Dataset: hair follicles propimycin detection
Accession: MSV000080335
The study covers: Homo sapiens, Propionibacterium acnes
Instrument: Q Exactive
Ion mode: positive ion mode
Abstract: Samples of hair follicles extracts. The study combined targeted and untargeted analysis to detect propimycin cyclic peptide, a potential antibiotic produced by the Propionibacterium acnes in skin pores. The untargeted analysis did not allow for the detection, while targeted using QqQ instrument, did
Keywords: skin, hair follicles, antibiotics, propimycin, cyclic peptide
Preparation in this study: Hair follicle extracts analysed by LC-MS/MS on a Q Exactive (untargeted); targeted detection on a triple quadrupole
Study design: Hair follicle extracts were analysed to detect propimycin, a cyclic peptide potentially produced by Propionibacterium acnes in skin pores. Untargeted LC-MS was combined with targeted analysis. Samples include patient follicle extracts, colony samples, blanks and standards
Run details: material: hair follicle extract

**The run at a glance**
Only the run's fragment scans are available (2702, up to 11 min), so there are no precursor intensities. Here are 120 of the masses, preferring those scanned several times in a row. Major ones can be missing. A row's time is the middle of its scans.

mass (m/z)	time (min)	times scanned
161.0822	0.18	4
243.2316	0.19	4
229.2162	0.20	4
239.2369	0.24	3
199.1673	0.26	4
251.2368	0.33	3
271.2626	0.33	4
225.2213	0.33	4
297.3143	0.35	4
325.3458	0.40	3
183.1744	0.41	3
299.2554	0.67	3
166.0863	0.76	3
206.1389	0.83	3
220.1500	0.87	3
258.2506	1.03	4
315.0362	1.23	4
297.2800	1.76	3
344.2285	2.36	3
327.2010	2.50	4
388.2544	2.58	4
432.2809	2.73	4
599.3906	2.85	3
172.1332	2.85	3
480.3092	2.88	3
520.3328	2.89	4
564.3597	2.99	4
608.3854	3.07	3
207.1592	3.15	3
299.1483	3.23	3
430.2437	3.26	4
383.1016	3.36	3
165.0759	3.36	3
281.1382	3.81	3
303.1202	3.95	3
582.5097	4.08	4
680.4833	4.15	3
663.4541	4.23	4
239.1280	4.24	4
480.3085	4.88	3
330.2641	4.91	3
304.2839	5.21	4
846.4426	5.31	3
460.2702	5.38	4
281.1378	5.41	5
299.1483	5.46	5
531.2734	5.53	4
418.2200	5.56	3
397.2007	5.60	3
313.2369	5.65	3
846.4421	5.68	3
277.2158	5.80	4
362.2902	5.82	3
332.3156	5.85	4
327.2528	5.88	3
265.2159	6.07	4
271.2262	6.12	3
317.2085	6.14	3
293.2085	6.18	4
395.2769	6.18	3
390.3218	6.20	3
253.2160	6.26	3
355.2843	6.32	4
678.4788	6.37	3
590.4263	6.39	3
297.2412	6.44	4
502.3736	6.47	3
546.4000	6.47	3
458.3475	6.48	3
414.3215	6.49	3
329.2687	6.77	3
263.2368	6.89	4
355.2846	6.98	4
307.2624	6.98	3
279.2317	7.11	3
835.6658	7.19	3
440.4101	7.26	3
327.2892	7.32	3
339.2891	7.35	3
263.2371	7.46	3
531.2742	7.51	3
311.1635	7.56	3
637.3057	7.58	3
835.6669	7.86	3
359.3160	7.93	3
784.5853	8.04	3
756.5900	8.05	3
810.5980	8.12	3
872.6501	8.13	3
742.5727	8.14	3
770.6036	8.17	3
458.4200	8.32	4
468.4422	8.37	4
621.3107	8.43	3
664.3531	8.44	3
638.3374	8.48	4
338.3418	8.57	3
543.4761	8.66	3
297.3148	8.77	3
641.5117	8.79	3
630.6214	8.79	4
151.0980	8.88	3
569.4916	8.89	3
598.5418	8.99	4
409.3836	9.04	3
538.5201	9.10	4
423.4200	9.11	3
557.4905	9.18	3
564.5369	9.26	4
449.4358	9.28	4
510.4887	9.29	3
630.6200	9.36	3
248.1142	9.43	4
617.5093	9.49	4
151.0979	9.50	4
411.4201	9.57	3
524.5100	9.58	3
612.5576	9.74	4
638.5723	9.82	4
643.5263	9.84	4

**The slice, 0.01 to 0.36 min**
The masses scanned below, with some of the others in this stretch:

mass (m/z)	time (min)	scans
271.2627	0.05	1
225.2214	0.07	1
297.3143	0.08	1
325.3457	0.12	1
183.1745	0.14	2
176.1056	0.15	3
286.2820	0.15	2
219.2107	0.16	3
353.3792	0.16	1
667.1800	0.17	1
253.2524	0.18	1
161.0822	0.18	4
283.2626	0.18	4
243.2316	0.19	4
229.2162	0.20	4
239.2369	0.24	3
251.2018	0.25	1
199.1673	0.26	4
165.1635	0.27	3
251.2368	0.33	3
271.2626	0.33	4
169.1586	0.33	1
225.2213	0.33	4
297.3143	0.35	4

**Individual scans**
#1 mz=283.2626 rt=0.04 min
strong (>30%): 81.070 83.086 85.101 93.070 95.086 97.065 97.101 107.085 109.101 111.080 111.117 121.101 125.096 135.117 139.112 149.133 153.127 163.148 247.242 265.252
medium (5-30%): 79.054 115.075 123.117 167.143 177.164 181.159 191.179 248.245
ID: Ion C18H35O2+, likely [M+H]+ of C18H34O2; structure open.
Fragment ions:
  79.054 = C6H7+
  81.070 = C6H9+
  83.086 = C6H11+
  85.101 = C6H13+
  93.070 = C7H9+
  95.086 = C7H11+
  97.065 = C6H9O+
  97.101 = C7H13+
  107.085 = C8H11+
  109.101 = C8H13+
  111.080 = C7H11O+
  111.117 = C8H15+
  115.075 = C6H11O2+
  125.096 = C8H13O+
  139.112 = C9H15O+
  153.127 = C10H17O+
  167.143 = C11H19O+
  181.159 = C12H21O+
  247.242 = C18H31+ loss of 2 H2O
  265.252 = C18H33O+ loss of H2O

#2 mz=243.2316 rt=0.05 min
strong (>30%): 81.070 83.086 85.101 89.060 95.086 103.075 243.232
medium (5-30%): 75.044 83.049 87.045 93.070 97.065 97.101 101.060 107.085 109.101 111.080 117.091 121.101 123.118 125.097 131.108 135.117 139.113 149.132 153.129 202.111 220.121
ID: Tentatively the lipid FA 15:0 (C15H30O2, [M+H]+).
Fragment ions:
  75.044 = C3H7O2+
  81.070 = C6H9+
  83.049 = C5H7O+
  83.086 = C6H11+
  85.101 = C6H13+
  87.045 = C4H7O2+
  93.070 = C7H9+
  95.086 = C7H11+
  97.065 = C6H9O+
  97.101 = C7H13+
  101.060 = C5H9O2+
  103.075 = C5H11O2+
  107.085 = C8H11+
  109.101 = C8H13+
  111.080 = C7H11O+
  117.091 = C6H13O2+
  243.232 = precursor

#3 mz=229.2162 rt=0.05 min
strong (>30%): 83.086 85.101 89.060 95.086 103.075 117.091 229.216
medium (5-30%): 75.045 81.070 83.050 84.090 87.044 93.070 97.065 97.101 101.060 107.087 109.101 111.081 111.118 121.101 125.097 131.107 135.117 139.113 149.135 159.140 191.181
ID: Ion C14H29O2+, likely [M+H]+ of C14H28O2; structure open.
Fragment ions:
  75.045 = C3H7O2+
  81.070 = C6H9+
  83.050 = C5H7O+
  83.086 = C6H11+
  85.101 = C6H13+
  87.044 = C4H7O2+
  93.070 = C7H9+
  95.086 = C7H11+
  97.065 = C6H9O+
  97.101 = C7H13+
  101.060 = C5H9O2+
  103.075 = C5H11O2+
  107.087 = C8H11+
  109.101 = C8H13+
  111.118 = C8H15+
  117.091 = C6H13O2+
  131.107 = C7H15O2+ loss of C7H14
  229.216 = precursor
Ranked candidates for C14H28O2 [M+H]+:
  Ethyl dodecanoate, CCCCCCCCCCCC(=O)OCC, p=8%
  Myristic acid, CCCCCCCCCCCCCC(=O)O, p=7%
  not listed, p=85%

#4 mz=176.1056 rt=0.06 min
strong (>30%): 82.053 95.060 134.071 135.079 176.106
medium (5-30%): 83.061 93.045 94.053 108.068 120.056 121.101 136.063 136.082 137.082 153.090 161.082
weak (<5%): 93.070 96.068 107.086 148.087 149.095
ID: Low-mass fragments fit 134.071 C7H8N3+.

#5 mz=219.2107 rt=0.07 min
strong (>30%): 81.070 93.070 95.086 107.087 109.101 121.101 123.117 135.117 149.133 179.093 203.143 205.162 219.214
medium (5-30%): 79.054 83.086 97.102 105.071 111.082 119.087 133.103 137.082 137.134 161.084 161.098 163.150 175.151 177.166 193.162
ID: Low-mass fragments fit 109.101 C8H13+, 95.086 C7H11+, 93.070 C7H9+, 83.086 C6H11+, 81.070 C6H9+, 79.054 C6H7+. Tentative formulas, best first: C16H27+ 0.46.

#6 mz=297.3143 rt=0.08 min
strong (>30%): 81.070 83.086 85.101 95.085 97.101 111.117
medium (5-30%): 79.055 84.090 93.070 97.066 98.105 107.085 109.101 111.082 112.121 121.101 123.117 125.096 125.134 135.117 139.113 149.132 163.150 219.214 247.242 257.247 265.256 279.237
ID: Best ion formula, uncertain: C20H41O+.
Fragment ions:
  81.070 = C6H9+
  83.086 = C6H11+
  85.101 = C6H13+
  95.085 = C7H11+
  97.101 = C7H13+
  109.101 = C8H13+
  111.117 = C8H15+

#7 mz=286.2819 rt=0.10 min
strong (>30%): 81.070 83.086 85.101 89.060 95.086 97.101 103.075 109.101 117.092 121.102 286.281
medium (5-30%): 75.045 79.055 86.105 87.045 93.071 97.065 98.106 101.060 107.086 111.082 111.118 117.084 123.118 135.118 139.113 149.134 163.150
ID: Low-mass fragments fit 85.101 C6H13+, 83.086 C6H11+, 81.070 C6H9+, 79.055 C6H7+, 75.045 C3H7O2+.

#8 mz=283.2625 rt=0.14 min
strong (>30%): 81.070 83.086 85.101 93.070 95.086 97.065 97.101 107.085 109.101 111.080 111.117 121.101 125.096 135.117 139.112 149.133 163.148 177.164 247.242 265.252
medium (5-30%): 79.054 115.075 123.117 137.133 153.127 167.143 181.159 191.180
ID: Ion C18H35O2+, likely [M+H]+ of C18H34O2; structure open. Class: Fatty Acyls.
Fragment ions:
  79.054 = C6H7+
  81.070 = C6H9+
  83.086 = C6H11+
  85.101 = C6H13+
  93.070 = C7H9+
  95.086 = C7H11+
  97.065 = C6H9O+
  97.101 = C7H13+
  107.085 = C8H11+
  109.101 = C8H13+
  111.080 = C7H11O+
  111.117 = C8H15+
  115.075 = C6H11O2+
  125.096 = C8H13O+
  137.133 = C10H17+
  139.112 = C9H15O+
  153.127 = C10H17O+
  167.143 = C11H19O+
  181.159 = C12H21O+
  247.242 = C18H31+ loss of 2 H2O
  265.252 = C18H33O+ loss of H2O

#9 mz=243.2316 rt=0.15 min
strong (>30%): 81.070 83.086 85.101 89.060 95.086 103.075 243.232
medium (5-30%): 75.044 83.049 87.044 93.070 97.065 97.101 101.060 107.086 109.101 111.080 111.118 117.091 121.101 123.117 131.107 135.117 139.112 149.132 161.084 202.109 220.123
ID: Tentatively the lipid FA 15:0 (C15H30O2, [M+H]+).
Fragment ions:
  75.044 = C3H7O2+
  81.070 = C6H9+
  83.049 = C5H7O+
  83.086 = C6H11+
  85.101 = C6H13+
  87.044 = C4H7O2+
  93.070 = C7H9+
  95.086 = C7H11+
  97.065 = C6H9O+
  97.101 = C7H13+
  101.060 = C5H9O2+
  103.075 = C5H11O2+
  107.086 = C8H11+
  109.101 = C8H13+
  111.080 = C7H11O+
  117.091 = C6H13O2+
  131.107 = C7H15O2+
  243.232 = precursor

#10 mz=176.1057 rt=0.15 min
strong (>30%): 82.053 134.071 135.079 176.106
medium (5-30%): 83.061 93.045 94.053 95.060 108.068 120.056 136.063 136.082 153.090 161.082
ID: No confident match or formula.

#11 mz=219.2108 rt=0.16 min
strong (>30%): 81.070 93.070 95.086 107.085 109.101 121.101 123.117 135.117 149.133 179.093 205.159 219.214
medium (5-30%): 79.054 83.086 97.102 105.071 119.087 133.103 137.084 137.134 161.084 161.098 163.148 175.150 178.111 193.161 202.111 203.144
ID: Mass differences fit C4H8 to 163.148. Tentative formulas, best first: C16H27+ 0.66. If C16H27+: fragment formulas: 163.148 C12H19+, 109.101 C8H13+, 107.085 C8H11+, 97.102 C7H13+, 95.086 C7H11+, 93.070 C7H9+, 83.086 C6H11+, 81.070 C6H9+, 79.054 C6H7+.

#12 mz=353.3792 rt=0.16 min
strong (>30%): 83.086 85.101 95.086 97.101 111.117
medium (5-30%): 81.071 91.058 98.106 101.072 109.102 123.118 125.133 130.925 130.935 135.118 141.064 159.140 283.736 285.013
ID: Ion C24H49O+, likely [M+H]+ of C24H48O; structure open.
Fragment ions:
  83.086 = C6H11+
  85.101 = C6H13+
  95.086 = C7H11+
  97.101 = C7H13+
  109.102 = C8H13+
  111.117 = C8H15+
  125.133 = C9H17+

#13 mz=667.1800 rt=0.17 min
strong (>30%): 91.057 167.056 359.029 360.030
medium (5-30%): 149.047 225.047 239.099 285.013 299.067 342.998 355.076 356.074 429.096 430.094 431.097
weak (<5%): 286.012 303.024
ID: Likely siloxane background ion.

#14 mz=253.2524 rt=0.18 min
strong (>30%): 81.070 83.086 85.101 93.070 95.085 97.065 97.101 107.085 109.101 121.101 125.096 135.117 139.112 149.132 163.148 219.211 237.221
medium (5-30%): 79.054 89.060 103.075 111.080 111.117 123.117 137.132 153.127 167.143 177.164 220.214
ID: The ion is C17H33O+. This ion alone may not settle the call.
Fragment ions:
  79.054 = C6H7+
  81.070 = C6H9+
  83.086 = C6H11+
  85.101 = C6H13+
  93.070 = C7H9+
  95.085 = C7H11+
  97.065 = C6H9O+
  97.101 = C7H13+
  107.085 = C8H11+
  109.101 = C8H13+
  111.080 = C7H11O+
  111.117 = C8H15+
  125.096 = C8H13O+
  137.132 = C10H17+
  139.112 = C9H15O+
  153.127 = C10H17O+
  167.143 = C11H19O+ loss of C6H14
  219.211 = C16H27+
  237.221 = C16H29O+ loss of CH4

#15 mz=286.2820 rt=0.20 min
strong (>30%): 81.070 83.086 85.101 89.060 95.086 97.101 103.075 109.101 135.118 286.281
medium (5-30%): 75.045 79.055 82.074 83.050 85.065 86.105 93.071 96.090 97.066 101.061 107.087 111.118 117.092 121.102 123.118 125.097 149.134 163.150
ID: Best ion formula, uncertain: C18H37O2+. What was isolated is the M+1 isotope of that ion.

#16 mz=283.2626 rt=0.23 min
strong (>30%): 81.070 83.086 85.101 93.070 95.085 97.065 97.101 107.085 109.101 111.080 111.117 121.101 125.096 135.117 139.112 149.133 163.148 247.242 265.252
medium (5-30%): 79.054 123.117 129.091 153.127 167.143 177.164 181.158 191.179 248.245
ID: Ion C18H35O2+, likely [M+H]+ of C18H34O2; structure open. Class: Fatty Acyls.
Fragment ions:
  79.054 = C6H7+
  81.070 = C6H9+
  83.086 = C6H11+
  85.101 = C6H13+
  93.070 = C7H9+
  95.085 = C7H11+
  97.065 = C6H9O+
  97.101 = C7H13+
  107.085 = C8H11+
  109.101 = C8H13+
  111.080 = C7H11O+
  111.117 = C8H15+
  125.096 = C8H13O+
  129.091 = C7H13O2+
  139.112 = C9H15O+
  153.127 = C10H17O+
  167.143 = C11H19O+
  181.158 = C12H21O+
  247.242 = C18H31+ loss of 2 H2O
  265.252 = C18H33O+ loss of H2O

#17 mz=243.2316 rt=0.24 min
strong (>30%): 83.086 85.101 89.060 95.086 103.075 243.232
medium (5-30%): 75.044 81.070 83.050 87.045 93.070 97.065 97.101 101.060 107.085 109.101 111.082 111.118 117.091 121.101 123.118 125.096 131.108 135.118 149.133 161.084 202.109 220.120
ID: Tentatively the lipid FA 15:0 (C15H30O2, [M+H]+).
Fragment ions:
  75.044 = C3H7O2+
  81.070 = C6H9+
  83.050 = C5H7O+
  83.086 = C6H11+
  85.101 = C6H13+
  87.045 = C4H7O2+
  93.070 = C7H9+
  95.086 = C7H11+
  97.065 = C6H9O+
  97.101 = C7H13+
  101.060 = C5H9O2+
  103.075 = C5H11O2+
  107.085 = C8H11+
  109.101 = C8H13+
  117.091 = C6H13O2+
  125.096 = C8H13O+
  243.232 = precursor

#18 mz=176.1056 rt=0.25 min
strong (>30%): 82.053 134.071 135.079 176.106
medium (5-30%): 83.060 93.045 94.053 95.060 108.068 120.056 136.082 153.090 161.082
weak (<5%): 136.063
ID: Low-mass fragments fit 134.071 C7H8N3+.

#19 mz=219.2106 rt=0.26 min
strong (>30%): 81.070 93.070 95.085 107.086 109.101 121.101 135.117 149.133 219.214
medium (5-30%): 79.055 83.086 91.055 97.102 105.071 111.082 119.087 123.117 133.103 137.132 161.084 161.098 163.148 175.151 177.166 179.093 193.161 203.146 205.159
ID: Mass differences fit C4H8 to 163.148. Tentative formulas, best first: C16H27+ 0.61. If C16H27+: assigned product ions: 163.148 C12H19+, 137.132 C10H17+, 109.101 C8H13+, 107.086 C8H11+, 95.085 C7H11+, 93.070 C7H9+, 91.055 C7H7+, 83.086 C6H11+, 81.070 C6H9+, 79.055 C6H7+.

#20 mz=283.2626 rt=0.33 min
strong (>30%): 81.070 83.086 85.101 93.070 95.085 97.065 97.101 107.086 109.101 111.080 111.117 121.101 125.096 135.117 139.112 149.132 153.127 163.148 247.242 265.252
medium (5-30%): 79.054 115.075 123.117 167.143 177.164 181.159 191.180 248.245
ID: Ion C18H35O2+, likely [M+H]+ of C18H34O2; structure open.
Fragment ions:
  79.054 = C6H7+
  81.070 = C6H9+
  83.086 = C6H11+
  85.101 = C6H13+
  93.070 = C7H9+
  95.085 = C7H11+
  97.065 = C6H9O+
  97.101 = C7H13+
  107.086 = C8H11+
  109.101 = C8H13+
  111.080 = C7H11O+
  111.117 = C8H15+
  115.075 = C6H11O2+
  125.096 = C8H13O+
  139.112 = C9H15O+
  153.127 = C10H17O+
  167.143 = C11H19O+
  181.159 = C12H21O+
  247.242 = C18H31+ loss of 2 H2O
  265.252 = C18H33O+ loss of H2O

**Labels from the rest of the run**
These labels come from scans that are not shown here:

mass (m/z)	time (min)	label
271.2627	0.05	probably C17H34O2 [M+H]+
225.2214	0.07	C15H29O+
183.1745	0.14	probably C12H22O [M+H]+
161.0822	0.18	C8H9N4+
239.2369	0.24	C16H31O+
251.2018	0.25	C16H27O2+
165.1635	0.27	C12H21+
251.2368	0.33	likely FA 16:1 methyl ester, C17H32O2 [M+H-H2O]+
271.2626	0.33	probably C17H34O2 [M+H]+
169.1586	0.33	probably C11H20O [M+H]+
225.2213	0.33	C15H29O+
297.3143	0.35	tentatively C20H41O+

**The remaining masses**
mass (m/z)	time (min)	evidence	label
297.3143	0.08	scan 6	tentatively C20H41O+
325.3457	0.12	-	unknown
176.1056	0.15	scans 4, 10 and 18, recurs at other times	unknown (perhaps background, or a peak's tail)
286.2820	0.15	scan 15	perhaps an isotope peak of C18H37O2+
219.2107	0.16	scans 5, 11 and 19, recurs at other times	unknown (perhaps background, or a peak's tail)
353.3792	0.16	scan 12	probably C24H48O [M+H]+
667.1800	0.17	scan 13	probably a siloxane background ion
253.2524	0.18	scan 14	probably C17H33O+
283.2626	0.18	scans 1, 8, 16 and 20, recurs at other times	probably C18H34O2 [M+H]+ (perhaps background, or a peak's tail)
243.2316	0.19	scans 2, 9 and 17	tentatively FA 15:0, C15H30O2 [M+H]+
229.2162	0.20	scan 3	probably C14H28O2 [M+H]+
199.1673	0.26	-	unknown